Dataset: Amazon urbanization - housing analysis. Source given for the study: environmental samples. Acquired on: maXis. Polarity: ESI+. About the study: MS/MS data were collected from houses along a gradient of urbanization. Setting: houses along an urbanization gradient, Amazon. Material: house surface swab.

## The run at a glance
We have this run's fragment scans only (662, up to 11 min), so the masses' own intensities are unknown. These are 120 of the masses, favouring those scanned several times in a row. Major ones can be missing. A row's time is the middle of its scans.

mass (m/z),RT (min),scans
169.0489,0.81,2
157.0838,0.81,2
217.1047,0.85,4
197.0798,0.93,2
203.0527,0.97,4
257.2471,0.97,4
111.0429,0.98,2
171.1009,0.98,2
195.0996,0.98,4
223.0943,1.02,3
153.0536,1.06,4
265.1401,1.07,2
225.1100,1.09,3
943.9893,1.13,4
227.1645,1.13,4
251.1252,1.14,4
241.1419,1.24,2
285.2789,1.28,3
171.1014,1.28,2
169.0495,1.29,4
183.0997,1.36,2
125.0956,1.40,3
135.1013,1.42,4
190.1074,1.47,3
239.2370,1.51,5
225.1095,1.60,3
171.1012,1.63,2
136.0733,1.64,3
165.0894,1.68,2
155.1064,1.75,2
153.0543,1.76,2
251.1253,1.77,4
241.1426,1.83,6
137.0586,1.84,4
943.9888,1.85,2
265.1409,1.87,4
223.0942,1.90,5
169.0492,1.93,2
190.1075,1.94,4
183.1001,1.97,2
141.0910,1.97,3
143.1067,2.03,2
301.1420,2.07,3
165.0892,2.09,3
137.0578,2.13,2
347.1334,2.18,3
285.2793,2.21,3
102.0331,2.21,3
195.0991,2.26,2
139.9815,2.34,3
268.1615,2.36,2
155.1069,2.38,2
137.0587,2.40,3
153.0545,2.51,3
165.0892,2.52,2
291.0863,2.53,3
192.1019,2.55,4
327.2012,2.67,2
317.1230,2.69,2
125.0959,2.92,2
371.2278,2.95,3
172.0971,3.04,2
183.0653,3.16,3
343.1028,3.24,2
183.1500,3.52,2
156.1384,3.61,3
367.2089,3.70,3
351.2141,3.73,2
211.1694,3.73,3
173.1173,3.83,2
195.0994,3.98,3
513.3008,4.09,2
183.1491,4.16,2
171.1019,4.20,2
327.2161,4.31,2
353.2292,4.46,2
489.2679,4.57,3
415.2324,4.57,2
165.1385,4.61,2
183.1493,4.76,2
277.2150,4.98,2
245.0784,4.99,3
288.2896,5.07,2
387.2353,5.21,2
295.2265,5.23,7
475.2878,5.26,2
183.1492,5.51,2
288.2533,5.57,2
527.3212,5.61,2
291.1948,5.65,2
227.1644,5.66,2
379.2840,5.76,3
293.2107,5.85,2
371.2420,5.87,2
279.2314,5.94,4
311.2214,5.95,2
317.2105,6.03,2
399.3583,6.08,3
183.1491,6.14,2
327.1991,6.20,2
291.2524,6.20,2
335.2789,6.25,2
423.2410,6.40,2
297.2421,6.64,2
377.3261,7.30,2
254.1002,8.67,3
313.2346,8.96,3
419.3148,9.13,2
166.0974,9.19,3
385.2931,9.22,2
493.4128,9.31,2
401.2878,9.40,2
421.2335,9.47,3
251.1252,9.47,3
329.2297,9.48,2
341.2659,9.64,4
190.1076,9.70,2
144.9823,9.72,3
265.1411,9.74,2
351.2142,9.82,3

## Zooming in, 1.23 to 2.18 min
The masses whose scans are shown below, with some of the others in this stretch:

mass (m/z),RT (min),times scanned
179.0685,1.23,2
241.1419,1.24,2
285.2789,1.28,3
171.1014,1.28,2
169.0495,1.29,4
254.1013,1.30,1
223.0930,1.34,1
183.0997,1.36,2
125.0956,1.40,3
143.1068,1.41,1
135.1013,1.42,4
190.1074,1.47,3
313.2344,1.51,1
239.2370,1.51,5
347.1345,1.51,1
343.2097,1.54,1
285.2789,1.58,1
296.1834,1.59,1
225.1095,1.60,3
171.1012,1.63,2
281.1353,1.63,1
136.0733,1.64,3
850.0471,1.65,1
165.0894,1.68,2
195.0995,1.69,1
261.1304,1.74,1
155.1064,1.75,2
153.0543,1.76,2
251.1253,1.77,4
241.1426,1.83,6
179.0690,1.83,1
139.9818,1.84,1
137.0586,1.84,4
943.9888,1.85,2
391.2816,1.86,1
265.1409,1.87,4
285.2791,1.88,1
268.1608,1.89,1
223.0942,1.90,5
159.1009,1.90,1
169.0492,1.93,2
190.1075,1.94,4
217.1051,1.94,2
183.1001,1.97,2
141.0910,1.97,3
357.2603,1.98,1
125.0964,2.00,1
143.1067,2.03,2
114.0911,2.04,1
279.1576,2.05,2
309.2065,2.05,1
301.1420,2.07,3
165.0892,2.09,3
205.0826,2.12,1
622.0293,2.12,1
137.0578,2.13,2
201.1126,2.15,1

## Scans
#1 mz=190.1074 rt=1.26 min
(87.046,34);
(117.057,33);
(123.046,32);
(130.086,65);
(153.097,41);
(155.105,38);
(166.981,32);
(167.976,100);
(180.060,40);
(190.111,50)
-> Tentative composition C8H16NO4+. A better scan would help confirm this. Some main peaks are unassigned, so the spectrum may be mixed.

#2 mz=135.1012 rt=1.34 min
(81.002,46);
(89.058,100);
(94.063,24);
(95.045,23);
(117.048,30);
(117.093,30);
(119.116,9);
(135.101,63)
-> C6H15O3+; most likely C6H14O3 as [M+H]+. No structure assigned.

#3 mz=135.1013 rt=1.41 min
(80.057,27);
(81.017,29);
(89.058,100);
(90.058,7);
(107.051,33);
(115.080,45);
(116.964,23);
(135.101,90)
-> Tentative composition C6H15O3+.

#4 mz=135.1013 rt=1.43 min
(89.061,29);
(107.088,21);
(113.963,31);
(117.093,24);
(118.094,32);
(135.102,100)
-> The ion is C6H15O3+. A better scan would help confirm this.

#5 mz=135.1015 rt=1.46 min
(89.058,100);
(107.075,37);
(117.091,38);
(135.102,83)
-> The ion is C6H15O3+.

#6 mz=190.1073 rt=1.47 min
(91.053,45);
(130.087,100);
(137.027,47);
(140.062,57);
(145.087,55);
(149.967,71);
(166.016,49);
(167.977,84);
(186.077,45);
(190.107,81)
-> Tentative composition C8H16NO4+. Some main peaks are unassigned, so the spectrum may be mixed.

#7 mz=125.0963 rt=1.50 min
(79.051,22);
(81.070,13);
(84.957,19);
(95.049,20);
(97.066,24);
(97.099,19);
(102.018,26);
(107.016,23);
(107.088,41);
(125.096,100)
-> Tentative composition C8H13O+.

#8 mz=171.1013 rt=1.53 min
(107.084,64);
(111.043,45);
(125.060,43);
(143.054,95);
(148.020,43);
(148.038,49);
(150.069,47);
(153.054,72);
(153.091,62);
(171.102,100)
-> Tentative composition C9H15O3+. Some main peaks are unassigned, so the spectrum may be mixed.

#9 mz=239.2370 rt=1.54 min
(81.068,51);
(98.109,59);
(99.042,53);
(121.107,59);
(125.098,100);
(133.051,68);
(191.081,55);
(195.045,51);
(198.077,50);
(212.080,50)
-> Tentative composition C16H31O+. Some main peaks are unassigned, so the spectrum may be mixed.

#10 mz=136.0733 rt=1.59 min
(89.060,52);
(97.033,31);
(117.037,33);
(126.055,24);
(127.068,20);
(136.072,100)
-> Tentative composition C6H11NNaO+. Another ion of the same compound would help confirm this.

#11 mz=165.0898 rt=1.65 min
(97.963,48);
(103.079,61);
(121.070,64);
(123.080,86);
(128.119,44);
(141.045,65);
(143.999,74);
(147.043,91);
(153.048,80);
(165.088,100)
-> Tentative composition C8H14NaO2+. Another ion of the same compound would help confirm this. Some main peaks are unassigned, so the spectrum may be mixed.

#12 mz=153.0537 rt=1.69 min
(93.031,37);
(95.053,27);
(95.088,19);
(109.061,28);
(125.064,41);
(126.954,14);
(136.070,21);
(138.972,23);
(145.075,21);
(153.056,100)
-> Tentative composition C8H9O3+. A better scan would help confirm this.

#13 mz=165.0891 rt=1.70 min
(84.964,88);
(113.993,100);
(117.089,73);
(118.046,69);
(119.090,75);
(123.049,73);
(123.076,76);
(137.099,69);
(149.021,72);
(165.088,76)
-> The ion is C8H14NaO2+. Another ion of the same compound would help confirm this. Some main peaks are unassigned, so the spectrum may be mixed.

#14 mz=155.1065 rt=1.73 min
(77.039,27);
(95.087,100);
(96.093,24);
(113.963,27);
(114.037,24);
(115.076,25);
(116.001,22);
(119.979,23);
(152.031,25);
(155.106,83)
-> The ion is C9H15O2+. Some main peaks are unassigned, so the spectrum may be mixed.

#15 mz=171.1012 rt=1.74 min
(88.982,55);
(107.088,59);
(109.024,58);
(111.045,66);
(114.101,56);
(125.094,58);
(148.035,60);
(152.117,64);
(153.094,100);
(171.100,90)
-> Tentative composition C9H15O3+. Some main peaks are unassigned, so the spectrum may be mixed.

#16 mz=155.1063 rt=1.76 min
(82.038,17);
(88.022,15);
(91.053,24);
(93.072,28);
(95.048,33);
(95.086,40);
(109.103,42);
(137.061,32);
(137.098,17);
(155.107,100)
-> The ion is C9H15O2+.

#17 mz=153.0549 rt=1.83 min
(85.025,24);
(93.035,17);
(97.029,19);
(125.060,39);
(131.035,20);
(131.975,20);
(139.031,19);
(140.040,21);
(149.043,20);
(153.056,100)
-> C8H9O3+; most likely C8H8O3 as [M+H]+. No structure assigned.

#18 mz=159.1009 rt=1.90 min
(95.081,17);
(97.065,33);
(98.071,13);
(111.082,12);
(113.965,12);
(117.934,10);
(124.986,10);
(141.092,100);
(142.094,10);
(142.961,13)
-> Tentative composition C8H15O3+. A better scan would help confirm this. Confidence 0.86.
Peaks:
97.065: C6H9O+
141.092: C8H13O2+

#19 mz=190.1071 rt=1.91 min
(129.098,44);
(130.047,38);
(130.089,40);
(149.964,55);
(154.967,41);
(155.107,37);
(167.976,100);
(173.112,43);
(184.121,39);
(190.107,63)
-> Tentative composition C8H16NO4+. This spectrum alone may not be enough to confirm it. Some main peaks are unassigned, so the spectrum may be mixed.

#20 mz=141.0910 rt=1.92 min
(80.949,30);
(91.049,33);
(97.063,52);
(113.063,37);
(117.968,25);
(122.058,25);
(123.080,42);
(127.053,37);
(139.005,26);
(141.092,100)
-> The ion is C8H13O2+. Some main peaks are unassigned, so the spectrum may be mixed.

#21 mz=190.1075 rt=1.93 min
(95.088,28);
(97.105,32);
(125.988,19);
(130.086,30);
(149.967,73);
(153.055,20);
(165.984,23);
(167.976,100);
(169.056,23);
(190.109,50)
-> Tentative composition C8H16NO4+. Some main peaks are unassigned, so the spectrum may be mixed.

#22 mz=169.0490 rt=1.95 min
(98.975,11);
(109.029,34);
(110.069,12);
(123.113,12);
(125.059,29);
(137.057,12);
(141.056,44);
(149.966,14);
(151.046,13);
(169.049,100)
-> Tentative composition C8H9O4+.

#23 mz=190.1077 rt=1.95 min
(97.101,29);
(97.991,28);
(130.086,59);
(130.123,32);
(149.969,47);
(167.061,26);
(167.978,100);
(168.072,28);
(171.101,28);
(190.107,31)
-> Tentative composition C8H16NO4+. This spectrum alone may not be enough to confirm it. Some main peaks are unassigned, so the spectrum may be mixed.

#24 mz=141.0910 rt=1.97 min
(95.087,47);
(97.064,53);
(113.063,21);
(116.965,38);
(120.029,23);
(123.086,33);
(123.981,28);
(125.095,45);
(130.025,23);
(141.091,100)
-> Tentative composition C8H13O2+.

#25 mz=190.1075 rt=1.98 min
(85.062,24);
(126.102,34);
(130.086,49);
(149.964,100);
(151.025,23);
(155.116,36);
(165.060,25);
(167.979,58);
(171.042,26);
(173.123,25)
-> Tentative composition C8H16NO4+. Some main peaks are unassigned, so the spectrum may be mixed.

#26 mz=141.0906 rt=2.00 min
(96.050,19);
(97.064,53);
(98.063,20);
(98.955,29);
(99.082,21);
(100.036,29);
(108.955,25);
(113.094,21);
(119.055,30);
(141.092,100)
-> Tentative composition C8H13O2+.

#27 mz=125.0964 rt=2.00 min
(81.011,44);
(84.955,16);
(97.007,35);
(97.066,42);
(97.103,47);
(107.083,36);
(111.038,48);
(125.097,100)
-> Tentative composition C8H13O+.

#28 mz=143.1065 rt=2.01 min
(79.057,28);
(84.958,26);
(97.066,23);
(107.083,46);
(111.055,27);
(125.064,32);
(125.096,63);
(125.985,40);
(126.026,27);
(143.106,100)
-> The ion is C8H15O2+.

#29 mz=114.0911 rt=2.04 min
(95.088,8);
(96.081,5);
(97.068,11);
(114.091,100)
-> Tentative composition C6H12NO+.

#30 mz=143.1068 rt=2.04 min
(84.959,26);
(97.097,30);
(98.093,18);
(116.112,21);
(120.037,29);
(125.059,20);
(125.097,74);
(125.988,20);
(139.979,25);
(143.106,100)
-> The ion is C8H15O2+. Some main peaks are unassigned, so the spectrum may be mixed.

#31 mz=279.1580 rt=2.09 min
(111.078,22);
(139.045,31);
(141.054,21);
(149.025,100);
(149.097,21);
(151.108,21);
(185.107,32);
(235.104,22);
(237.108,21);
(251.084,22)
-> Tentative composition C16H23O4+. Some main peaks are unassigned, so the spectrum may be mixed.

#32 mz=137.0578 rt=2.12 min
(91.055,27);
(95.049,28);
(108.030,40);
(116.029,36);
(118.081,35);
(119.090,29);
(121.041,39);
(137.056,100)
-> The ion is C6H10NaO2+. Another ion of the same compound would help confirm this.

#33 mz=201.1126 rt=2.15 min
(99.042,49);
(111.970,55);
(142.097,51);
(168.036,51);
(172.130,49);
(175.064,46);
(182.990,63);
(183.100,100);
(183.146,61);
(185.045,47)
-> Tentative composition C10H17O4+. A better scan would help confirm this. Some main peaks are unassigned, so the spectrum may be mixed.

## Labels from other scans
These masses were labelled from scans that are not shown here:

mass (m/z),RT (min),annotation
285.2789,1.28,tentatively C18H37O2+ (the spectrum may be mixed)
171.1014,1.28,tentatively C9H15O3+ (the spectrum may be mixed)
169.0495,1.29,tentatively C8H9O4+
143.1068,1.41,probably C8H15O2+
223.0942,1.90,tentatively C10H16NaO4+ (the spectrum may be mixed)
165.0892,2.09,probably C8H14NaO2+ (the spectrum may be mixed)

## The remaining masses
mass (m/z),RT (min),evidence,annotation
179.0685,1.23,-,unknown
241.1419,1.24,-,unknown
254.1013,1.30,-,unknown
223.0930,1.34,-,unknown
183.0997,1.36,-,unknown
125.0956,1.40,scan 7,tentatively C8H13O+
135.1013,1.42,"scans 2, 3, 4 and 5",probably C6H14O3 [M+H]+
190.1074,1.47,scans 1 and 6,tentatively C8H16NO4+ (the spectrum may be mixed)
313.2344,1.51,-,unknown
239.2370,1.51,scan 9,tentatively C16H31O+ (the spectrum may be mixed)
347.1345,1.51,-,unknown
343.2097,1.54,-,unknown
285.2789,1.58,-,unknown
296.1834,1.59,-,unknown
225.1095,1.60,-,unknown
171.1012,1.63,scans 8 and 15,tentatively C9H15O3+ (the spectrum may be mixed)
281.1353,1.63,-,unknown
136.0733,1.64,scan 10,tentatively C6H11NNaO+
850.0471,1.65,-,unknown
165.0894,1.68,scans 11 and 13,tentatively C8H14NaO2+ (the spectrum may be mixed)
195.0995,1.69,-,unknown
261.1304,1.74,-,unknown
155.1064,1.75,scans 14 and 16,probably C9H15O2+ (the spectrum may be mixed)
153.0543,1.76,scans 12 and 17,probably C8H8O3 [M+H]+
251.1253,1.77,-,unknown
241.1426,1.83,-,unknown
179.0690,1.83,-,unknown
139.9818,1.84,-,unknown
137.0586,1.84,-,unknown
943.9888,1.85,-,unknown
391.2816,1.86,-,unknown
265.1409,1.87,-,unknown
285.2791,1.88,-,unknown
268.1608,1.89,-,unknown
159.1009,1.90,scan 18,tentatively C8H15O3+
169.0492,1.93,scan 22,tentatively C8H9O4+
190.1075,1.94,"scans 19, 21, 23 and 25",tentatively C8H16NO4+ (the spectrum may be mixed)
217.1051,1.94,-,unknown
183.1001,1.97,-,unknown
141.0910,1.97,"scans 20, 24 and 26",probably C8H13O2+ (the spectrum may be mixed)
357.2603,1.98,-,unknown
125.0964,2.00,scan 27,tentatively C8H13O+
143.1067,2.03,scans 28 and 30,probably C8H15O2+
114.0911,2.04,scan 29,tentatively C6H12NO+
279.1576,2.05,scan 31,tentatively C16H23O4+ (the spectrum may be mixed)
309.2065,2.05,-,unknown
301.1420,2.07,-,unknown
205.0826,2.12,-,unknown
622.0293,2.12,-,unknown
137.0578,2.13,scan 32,probably C6H10NaO2+
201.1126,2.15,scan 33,tentatively C10H17O4+ (the spectrum may be mixed)